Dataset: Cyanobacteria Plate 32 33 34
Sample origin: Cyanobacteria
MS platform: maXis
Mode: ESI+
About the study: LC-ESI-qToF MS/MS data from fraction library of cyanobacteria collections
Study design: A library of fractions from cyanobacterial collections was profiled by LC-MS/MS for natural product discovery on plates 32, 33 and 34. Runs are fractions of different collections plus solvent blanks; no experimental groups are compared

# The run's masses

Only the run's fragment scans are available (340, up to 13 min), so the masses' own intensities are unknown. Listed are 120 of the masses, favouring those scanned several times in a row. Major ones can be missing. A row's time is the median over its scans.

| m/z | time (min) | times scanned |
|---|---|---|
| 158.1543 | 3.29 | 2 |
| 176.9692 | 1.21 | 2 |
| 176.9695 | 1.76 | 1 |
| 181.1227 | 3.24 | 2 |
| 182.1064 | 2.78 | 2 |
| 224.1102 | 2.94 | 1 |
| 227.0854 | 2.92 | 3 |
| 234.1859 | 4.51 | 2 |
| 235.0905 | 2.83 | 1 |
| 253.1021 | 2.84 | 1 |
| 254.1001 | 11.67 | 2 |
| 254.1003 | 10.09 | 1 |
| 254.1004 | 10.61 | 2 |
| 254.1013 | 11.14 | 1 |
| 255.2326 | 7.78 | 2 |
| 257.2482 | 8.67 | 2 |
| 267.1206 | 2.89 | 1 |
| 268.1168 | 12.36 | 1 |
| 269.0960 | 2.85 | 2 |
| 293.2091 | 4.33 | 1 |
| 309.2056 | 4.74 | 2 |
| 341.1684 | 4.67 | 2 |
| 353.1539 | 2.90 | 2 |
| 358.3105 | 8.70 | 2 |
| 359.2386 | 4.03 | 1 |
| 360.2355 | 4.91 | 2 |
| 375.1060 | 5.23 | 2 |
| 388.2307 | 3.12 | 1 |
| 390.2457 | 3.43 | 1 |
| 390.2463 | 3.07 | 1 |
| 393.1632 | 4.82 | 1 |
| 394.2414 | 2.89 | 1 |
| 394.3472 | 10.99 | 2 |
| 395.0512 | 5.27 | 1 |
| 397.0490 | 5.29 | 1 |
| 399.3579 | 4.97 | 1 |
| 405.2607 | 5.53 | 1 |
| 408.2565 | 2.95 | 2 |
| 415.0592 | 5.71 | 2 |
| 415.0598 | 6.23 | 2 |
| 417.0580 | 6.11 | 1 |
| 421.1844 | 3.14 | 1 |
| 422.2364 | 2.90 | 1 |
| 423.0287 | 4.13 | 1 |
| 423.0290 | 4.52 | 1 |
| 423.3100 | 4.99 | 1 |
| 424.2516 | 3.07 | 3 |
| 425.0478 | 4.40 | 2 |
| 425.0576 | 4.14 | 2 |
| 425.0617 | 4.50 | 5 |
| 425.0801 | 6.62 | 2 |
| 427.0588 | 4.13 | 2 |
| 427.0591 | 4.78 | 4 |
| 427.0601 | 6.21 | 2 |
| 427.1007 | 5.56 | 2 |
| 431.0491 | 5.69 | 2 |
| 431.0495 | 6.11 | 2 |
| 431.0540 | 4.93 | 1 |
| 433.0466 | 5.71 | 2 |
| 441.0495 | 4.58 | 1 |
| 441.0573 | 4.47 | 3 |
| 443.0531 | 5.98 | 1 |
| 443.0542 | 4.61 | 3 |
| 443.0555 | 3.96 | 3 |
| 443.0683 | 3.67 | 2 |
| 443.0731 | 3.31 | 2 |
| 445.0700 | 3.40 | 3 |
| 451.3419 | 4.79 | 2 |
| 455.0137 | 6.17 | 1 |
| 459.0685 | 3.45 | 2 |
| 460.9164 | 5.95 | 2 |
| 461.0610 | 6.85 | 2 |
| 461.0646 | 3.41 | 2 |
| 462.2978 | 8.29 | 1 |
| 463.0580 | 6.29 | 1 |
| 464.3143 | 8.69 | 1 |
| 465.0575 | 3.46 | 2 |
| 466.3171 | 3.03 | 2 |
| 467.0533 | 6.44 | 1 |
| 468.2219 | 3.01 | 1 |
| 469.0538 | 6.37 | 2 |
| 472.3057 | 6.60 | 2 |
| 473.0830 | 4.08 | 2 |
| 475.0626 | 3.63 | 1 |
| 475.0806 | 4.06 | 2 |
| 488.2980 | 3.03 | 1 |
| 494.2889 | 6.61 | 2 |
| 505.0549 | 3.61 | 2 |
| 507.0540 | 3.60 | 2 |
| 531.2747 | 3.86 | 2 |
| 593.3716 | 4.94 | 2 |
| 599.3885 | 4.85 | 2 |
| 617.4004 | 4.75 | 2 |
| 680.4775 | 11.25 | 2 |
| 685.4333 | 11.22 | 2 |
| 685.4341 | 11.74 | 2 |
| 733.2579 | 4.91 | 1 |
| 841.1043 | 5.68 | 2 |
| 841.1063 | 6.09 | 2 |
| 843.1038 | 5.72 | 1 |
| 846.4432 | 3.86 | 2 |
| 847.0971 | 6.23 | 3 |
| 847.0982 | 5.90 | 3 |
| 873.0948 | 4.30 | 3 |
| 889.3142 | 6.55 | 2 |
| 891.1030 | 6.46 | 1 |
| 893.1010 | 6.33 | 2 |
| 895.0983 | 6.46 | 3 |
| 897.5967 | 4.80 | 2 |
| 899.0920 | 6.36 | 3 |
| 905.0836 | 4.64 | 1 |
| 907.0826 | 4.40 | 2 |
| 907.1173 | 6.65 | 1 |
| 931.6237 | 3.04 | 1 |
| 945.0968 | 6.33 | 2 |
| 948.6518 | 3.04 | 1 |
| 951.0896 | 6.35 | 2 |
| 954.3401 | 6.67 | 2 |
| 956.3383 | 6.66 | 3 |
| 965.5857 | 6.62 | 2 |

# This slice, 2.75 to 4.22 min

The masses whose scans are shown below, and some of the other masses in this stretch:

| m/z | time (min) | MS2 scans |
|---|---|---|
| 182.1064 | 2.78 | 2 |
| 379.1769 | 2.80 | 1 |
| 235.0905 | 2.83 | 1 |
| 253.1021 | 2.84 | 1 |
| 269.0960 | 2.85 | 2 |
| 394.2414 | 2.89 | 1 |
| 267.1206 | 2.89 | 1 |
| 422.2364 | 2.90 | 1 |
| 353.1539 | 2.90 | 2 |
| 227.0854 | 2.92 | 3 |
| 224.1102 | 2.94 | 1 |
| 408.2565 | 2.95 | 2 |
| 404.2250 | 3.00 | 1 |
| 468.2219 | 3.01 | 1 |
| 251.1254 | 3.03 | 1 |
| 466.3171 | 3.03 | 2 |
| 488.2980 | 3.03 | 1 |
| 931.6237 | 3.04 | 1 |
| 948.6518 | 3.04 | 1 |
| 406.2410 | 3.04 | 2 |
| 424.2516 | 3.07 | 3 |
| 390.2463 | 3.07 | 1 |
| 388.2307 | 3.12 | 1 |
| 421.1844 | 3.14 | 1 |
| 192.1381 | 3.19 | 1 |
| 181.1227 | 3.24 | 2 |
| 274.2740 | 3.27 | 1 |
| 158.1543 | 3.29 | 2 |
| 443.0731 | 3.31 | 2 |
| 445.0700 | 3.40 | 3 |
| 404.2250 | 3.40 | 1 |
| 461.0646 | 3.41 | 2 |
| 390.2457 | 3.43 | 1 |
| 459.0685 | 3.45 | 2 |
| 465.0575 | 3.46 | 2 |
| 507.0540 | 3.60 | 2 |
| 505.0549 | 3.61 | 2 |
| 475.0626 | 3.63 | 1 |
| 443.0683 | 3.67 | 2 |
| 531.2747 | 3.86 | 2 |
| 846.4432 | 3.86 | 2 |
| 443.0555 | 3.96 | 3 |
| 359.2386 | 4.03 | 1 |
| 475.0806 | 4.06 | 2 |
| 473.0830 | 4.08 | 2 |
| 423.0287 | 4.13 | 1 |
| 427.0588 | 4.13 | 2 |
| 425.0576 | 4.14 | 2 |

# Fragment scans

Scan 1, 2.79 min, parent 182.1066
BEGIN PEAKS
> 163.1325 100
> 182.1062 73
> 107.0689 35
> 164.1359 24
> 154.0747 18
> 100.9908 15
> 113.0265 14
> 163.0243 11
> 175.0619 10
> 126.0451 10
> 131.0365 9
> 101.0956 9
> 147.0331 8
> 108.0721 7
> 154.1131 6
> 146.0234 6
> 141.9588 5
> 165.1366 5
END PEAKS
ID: Neutral losses: C2H4 to 154.0747. Formula: undetermined. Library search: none.

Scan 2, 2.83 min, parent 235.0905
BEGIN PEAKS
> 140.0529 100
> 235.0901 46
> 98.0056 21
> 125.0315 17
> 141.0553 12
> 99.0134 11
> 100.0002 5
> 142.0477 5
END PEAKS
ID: Likely formula C12H14N2OS ([M+H]+, ion C12H15N2OS+).
Possible structures for C12H14N2OS [M+H]+ (probability):
  1-[(2-propyl-1,3-thiazol-4-yl)methyl]pyridin-2-one, CCCc1nc(Cn2ccccc2=O)cs1: 6%
  1-[(2-propyl-1,3-thiazol-4-yl)methyl]pyridin-4-one, CCCc1nc(Cn2ccc(=O)cc2)cs1: 4%
  not listed: 90%
Peaks:
  98.0056 C4H4NS+
  235.0901 C12H15N2OS+ precursor

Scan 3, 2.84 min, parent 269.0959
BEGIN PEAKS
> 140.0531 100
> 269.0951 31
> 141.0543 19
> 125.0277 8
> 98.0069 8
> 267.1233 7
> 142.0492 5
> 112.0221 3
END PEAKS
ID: Likely formula C12H16N2O3S ([M+H]+, ion C12H17N2O3S+).
Peaks:
  98.0069 C4H4NS+
  125.0277 C3H9O3S+
  142.0492 C6H8NO3+
  269.0951 C12H17N2O3S+ precursor

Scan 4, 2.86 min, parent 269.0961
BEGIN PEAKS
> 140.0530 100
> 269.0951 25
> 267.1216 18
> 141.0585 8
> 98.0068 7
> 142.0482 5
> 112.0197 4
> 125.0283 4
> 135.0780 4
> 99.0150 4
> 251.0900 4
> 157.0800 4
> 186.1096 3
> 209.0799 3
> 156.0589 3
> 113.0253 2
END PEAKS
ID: Candidate ion formulas, none certain: C12H17N2O3S+, score 0.14. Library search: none.

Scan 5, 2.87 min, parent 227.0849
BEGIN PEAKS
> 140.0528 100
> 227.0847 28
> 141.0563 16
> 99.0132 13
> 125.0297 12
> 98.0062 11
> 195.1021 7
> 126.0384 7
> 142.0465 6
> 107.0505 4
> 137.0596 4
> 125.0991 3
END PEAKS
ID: Likely formula C10H14N2O2S ([M+H]+, ion C10H15N2O2S+).
Possible structures for C10H14N2O2S [M+H]+ (probability):
  CCC(C)(NC(=O)C1CO1)c1nccs1 (in silico): 10%
  not listed: 90%
Peaks:
  98.0062 C4H4NS+
  125.0297 C6H7NS+•
  227.0847 C10H15N2O2S+ precursor

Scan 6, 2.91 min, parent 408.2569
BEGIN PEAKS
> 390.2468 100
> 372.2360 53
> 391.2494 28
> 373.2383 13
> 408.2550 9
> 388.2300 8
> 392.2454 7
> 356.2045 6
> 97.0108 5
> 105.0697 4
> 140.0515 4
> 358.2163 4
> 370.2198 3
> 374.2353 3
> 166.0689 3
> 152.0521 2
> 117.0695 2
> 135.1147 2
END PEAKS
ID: Tentative composition C23H38NO3S+.
Peaks:
  97.0108 C5H5S+
  105.0697 C8H9+
  356.2045 C22H30NOS+
  372.2360 C23H34NOS+ loss of 2 H2O
  390.2468 C23H36NO2S+ loss of H2O
  408.2550 C23H38NO3S+ precursor

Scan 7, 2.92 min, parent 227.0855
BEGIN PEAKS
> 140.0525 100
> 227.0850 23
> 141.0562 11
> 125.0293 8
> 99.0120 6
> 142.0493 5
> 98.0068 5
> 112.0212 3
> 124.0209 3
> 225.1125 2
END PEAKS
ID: Likely formula C10H14N2O2S ([M+H]+, ion C10H15N2O2S+). Likely class: Azoles.
Possible structures for C10H14N2O2S [M+H]+ (probability):
  CCC(C)(NC(=O)C1CO1)c1nccs1 (in silico): 10%
  not listed: 90%
Peaks:
  98.0068 C4H4NS+
  227.0850 C10H15N2O2S+ precursor

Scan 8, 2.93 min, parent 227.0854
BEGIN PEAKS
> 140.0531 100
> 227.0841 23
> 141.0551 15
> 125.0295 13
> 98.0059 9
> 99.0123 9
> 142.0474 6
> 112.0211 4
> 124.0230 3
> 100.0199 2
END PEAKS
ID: Likely formula C10H14N2O2S ([M+H]+, ion C10H15N2O2S+). Likely class: Azoles.
Possible structures for C10H14N2O2S [M+H]+ (probability):
  CCC(C)(NC(=O)C1CO1)c1nccs1 (in silico): 10%
  not listed: 90%
Peaks:
  98.0059 C4H4NS+
  112.0211 C5H6NS+
  125.0295 C6H7NS+•
  227.0841 C10H15N2O2S+ precursor

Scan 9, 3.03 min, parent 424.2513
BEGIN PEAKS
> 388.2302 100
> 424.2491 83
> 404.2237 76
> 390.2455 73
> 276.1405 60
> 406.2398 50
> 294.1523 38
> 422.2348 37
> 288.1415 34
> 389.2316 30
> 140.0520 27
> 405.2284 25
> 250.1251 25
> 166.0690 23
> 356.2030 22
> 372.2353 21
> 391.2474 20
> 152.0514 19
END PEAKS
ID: Tentative composition C23H38NO4S+.
Peaks:
  166.0690 C9H12NS+
  250.1251 C14H20NOS+
  276.1405 C16H22NOS+
  294.1523 C16H24NO2S+
  356.2030 C22H30NOS+
  388.2302 C23H34NO2S+ loss of 2 H2O
  406.2398 C23H36NO3S+ loss of H2O
  424.2491 C23H38NO4S+ precursor

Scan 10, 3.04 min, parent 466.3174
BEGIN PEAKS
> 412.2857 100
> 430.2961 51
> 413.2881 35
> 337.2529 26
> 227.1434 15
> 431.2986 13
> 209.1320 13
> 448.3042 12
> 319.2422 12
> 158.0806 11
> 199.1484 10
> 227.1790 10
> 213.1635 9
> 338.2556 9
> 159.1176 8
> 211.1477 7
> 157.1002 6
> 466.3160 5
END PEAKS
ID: [M+H]+, C26H43NO6, CC(CCC(=O)NCC(=O)O)C1CCC2C3C(O)CC4CC(O)CCC4(C)C3CC(O)C12C, glycocholic acid [level 2].
Peaks:
  157.1002 C12H13+
  158.0806 C7H12NO3+ from *C(C)CCC(=O)NCC(=O)O
  159.1176 C12H15+
  199.1484 C15H19+
  209.1320 C16H17+
  211.1477 C16H19+
  213.1635 C16H21+
  227.1434 C16H19O+
  227.1790 C17H23+
  319.2422 C24H31+
  337.2529 C24H33O+
  412.2857 C26H38NO3+ loss of 3 H2O
  430.2961 C26H40NO4+ loss of 2 H2O
  448.3042 C26H42NO5+ loss of H2O
  466.3160 C26H44NO6+ precursor

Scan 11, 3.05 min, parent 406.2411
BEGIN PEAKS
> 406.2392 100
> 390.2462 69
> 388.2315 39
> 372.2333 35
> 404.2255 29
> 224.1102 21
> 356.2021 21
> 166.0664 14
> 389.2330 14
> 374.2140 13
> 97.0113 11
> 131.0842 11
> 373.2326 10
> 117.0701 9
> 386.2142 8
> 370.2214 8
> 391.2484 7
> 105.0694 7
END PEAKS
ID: Tentative composition C23H36NO3S+.

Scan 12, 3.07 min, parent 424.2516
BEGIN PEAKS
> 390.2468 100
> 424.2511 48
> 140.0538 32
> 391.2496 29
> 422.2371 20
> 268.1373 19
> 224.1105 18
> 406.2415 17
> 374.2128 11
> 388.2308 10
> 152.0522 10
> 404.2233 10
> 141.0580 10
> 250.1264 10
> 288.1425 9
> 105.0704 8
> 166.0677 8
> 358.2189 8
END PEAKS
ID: Tentative composition C23H38NO4S+.

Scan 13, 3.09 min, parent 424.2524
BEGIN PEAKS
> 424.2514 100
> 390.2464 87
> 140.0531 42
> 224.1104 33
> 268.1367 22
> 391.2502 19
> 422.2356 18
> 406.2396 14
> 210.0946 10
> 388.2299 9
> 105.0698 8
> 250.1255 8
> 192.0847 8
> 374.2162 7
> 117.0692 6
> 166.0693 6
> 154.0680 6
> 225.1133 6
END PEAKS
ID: Tentative composition C23H38NO4S+.
Peaks:
  105.0698 C8H9+
  117.0692 C9H9+
  154.0680 C8H12NS+
  166.0693 C9H12NS+
  192.0847 C11H14NS+
  210.0946 C11H16NOS+
  224.1104 C12H18NOS+
  250.1255 C14H20NOS+
  268.1367 C14H22NO2S+
  374.2162 C22H32NO2S+
  388.2299 C23H34NO2S+ loss of 2 H2O
  406.2396 C23H36NO3S+ loss of H2O
  424.2514 C23H38NO4S+ precursor

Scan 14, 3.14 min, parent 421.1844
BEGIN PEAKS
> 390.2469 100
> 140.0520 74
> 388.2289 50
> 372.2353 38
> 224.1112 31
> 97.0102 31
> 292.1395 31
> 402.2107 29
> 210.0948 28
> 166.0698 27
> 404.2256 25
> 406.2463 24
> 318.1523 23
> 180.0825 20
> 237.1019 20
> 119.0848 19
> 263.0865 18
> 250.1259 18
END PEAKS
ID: Neutral losses: C5H7NO3 to 292.1395. By mass alone: 119.0848 C9H11+. Formula: undetermined. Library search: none.

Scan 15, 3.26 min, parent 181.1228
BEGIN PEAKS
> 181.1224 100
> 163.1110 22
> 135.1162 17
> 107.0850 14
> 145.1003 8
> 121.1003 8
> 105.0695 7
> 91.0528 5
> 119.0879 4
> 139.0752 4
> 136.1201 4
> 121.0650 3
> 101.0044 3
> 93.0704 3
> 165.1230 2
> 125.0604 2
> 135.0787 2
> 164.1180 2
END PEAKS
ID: [M+H]+ of C11H16O2, probably Dihydroactinidiolide, CC1(C)CCCC2(C)OC(=O)C=C12.
Possible structures for C11H16O2 [M+H]+ (probability):
  Dihydroactinidiolide, CC1(C)CCCC2(C)OC(=O)C=C12: 81%
  not listed: 19%
Peaks:
  93.0704 C7H9+ loss of C4H8O2
  105.0695 C8H9+ loss of C3H8O2
  107.0850 C8H11+ loss of C3H6O2
  121.0650 C8H9O+ loss of C3H8O
  121.1003 C9H13+ loss of C2H4O2
  125.0604 C7H9O2+ loss of C4H8
  135.1162 C10H15+ loss of CH2O2
  139.0752 C8H11O2+ loss of C3H6
  145.1003 C11H13+ loss of 2 H2O
  163.1110 C11H15O+ loss of H2O
  181.1224 C11H17O2+ precursor

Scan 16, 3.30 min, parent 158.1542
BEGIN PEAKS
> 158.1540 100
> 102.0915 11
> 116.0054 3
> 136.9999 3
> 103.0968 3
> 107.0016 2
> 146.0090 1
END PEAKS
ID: Composition C9H20NO+; not identified further. A better scan would help confirm this.

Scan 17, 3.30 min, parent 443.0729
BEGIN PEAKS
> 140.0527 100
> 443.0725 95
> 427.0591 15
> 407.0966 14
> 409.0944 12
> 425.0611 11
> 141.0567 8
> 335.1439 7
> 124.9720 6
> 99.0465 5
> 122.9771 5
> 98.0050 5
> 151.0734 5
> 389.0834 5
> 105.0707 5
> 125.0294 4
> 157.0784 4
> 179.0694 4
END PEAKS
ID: Likely formula C17H25Cl3N2O3S ([M+H]+, ion C17H26Cl3N2O3S+).
Peaks:
  98.0050 C4H4NS+
  105.0707 C8H9+
  179.0694 C10H11O3+
  389.0834 C17H23Cl2N2O2S+
  407.0966 C17H25Cl2N2O3S+ loss of HCl
  425.0611 C17H24Cl3N2O2S+ loss of H2O
  443.0725 C17H26Cl3N2O3S+ precursor

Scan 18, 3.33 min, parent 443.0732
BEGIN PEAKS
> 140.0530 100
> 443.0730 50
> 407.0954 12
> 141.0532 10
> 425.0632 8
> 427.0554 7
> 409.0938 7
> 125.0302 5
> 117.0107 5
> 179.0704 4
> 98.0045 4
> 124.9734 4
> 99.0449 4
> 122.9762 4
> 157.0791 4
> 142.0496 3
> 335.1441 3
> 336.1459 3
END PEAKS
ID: Likely formula C17H25Cl3N2O3S ([M+H]+, ion C17H26Cl3N2O3S+).
Peaks:
  179.0704 C10H11O3+
  407.0954 C17H25Cl2N2O3S+ loss of HCl
  425.0632 C17H24Cl3N2O2S+ loss of H2O
  443.0730 C17H26Cl3N2O3S+ precursor

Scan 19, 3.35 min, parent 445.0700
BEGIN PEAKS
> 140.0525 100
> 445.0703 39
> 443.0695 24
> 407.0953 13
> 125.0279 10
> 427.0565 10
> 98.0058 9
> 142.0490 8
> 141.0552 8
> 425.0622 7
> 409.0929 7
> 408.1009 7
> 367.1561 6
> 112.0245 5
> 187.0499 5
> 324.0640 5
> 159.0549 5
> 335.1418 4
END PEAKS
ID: Tentative composition C17H26Cl3N2O3S+. What was isolated is the M+2 isotope of that ion.

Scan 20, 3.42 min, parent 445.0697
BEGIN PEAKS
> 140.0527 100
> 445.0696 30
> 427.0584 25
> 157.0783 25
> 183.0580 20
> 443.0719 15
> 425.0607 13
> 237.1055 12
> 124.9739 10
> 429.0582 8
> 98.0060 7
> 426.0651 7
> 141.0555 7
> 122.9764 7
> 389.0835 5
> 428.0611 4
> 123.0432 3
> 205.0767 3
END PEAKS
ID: Neutral losses: H2O to 427.0584, HF to 425.0607. Candidate ion formulas, none certain: C18H16F3N2O6S+, score 0.21. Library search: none.

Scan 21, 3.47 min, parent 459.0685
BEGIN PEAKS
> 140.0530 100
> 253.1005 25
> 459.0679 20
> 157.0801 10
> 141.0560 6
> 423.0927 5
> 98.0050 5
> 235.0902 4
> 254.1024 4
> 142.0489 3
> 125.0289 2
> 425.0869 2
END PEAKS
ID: Candidate ion formulas, none certain: C17H19N2O11S+, score 0.20; C18H17F2N2O8S+, score 0.20. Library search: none.

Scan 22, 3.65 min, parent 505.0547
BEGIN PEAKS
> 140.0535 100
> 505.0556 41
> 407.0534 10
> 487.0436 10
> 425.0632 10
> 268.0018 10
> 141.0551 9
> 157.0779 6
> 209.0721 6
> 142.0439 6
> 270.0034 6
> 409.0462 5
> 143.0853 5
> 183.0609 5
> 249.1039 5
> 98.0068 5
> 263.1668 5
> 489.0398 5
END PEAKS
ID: Level 4: C18H17FN2O12S | [M+H]+.
Peaks:
  143.0853 C11H11+
  157.0779 C7H10FN2O+
  487.0436 C18H16FN2O11S+ loss of H2O
  505.0556 C18H18FN2O12S+ precursor

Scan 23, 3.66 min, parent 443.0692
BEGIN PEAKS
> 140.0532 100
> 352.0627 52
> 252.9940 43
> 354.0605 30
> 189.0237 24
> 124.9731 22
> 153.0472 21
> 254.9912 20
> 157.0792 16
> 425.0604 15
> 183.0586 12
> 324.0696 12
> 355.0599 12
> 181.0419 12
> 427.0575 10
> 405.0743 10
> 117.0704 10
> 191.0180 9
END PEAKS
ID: Ion C14H13F2N8O5S+; neutral C14H12F2N8O5S, RDBE 12; structure open.
Peaks:
  354.0605 C11H12N7O5S+ loss of C3HF2N
  405.0743 C14H13N8O5S+ loss of F2
  425.0604 C14H11F2N8O4S+ loss of H2O

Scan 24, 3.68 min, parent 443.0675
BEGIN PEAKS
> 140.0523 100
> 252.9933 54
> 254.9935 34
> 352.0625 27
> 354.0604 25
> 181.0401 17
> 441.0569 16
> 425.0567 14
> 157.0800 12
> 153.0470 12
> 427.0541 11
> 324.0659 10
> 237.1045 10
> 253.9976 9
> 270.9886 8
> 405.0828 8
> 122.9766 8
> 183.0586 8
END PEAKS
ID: Neutral losses: H2O to 425.0567. Candidate ion formulas, none certain: C18H20ClN2O7S+, score 0.13. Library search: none.

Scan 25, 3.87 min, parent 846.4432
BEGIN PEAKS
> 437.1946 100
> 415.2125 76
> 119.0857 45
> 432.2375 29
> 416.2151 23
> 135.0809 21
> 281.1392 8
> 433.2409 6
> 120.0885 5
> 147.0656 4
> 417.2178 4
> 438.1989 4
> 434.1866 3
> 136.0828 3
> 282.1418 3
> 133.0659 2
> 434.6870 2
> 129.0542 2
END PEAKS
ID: Tentative composition C48H64NO12+. Another ion of the same compound would help confirm this.
Peaks:
  119.0857 C9H11+
  135.0809 C9H11O+
  147.0656 C6H11O4+
  281.1392 C15H21O5+
  415.2125 C24H31O6+
  432.2375 C24H34NO6+
  437.1946 C26H29O6+

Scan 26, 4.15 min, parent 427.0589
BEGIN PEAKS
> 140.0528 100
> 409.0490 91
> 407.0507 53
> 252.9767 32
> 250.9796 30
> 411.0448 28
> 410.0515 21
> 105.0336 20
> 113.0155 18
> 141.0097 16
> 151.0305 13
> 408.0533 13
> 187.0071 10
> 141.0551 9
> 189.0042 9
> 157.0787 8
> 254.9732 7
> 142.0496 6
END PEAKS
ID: Tentative composition C17H24Cl3N2O2S+. What was isolated is the M+2 isotope of that ion.

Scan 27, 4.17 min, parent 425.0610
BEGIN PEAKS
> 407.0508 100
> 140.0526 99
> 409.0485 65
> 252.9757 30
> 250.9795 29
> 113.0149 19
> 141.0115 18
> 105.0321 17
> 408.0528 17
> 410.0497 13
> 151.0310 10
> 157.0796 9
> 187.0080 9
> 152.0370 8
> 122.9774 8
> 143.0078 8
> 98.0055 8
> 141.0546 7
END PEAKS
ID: Likely formula C17H23Cl3N2O2S ([M+H]+, ion C17H24Cl3N2O2S+).
Peaks:
  98.0055 C4H4NS+
  113.0149 C6H6Cl+
  122.9774 C2H4ClN2S+
  141.0115 C5H5N2OS+
  151.0310 C9H8Cl+
  157.0796 C7H13N2S+
  407.0508 C17H22Cl3N2OS+ loss of H2O

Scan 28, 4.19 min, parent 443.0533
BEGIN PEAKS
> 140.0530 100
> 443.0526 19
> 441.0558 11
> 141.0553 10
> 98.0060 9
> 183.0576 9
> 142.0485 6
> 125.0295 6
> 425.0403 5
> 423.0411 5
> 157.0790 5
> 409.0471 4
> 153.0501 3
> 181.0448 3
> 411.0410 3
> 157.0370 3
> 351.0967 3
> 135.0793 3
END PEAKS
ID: Candidate ion formulas, none certain: C18H14F3N2O6S+, score 0.18. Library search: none.

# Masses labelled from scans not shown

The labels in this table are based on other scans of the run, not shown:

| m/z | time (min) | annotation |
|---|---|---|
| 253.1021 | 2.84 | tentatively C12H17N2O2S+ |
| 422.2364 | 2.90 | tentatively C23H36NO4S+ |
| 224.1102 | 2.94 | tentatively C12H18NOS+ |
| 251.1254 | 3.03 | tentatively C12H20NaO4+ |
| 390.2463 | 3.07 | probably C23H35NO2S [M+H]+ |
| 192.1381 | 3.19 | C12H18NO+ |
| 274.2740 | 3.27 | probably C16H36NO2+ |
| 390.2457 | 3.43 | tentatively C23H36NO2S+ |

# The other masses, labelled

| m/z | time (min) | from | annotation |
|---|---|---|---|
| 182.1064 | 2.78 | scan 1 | unlabelled |
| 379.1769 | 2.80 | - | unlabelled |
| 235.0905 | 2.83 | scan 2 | probably C12H14N2OS [M+H]+ |
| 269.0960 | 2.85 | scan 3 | probably C12H16N2O3S [M+H]+ |
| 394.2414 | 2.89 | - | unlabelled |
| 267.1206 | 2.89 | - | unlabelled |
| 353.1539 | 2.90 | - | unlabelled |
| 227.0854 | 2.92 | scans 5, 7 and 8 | probably C10H14N2O2S [M+H]+ |
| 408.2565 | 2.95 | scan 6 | tentatively C23H38NO3S+ |
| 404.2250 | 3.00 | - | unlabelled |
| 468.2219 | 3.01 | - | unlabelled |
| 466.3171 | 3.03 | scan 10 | putatively glycocholic acid, C26H43NO6 [M+H]+ |
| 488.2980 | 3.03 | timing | probably [M+Na]+ of the molecule that gives 466.3171 (putatively glycocholic acid) |
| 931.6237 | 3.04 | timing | probably [2M+H]+ of the molecule that gives 466.3171 (putatively glycocholic acid) |
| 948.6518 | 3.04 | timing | probably [2M+NH4]+ of the molecule that gives 466.3171 (putatively glycocholic acid) |
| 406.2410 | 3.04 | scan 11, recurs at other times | tentatively C23H36NO3S+ (perhaps background, or a peak's tail) |
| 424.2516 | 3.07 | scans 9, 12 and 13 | tentatively C23H38NO4S+ |
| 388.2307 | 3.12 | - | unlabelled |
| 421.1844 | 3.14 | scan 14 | unlabelled |
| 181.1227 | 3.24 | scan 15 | likely Dihydroactinidiolide, C11H16O2 [M+H]+ |
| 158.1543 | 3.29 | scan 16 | probably C9H20NO+ |
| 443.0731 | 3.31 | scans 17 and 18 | probably C17H25Cl3N2O3S [M+H]+ |
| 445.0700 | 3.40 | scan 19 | perhaps an isotope peak of C17H26Cl3N2O3S+ |
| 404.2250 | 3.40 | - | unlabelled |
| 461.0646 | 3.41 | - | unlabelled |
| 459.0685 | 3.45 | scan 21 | unlabelled |
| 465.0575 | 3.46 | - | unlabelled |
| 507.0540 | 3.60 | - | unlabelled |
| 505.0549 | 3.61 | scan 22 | probably C18H17FN2O12S [M+H]+ |
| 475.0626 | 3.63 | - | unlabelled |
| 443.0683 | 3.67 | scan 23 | C14H13F2N8O5S+ |
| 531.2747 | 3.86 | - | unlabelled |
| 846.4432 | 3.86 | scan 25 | tentatively C48H64NO12+ |
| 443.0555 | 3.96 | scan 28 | unlabelled |
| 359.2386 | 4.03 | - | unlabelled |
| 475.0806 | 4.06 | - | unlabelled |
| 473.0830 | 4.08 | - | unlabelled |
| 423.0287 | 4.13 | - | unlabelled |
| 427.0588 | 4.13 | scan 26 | perhaps an isotope peak of C17H24Cl3N2O2S+ |
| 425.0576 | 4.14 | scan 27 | probably C17H23Cl3N2O2S [M+H]+ |

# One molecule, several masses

- At 3.03 min, 4 masses probably come from one molecule, putatively glycocholic acid (C26H43NO6): 466.3171 [M+H]+, 488.2980 [M+Na]+, 931.6237 [2M+H]+ and 948.6518 [2M+NH4]+.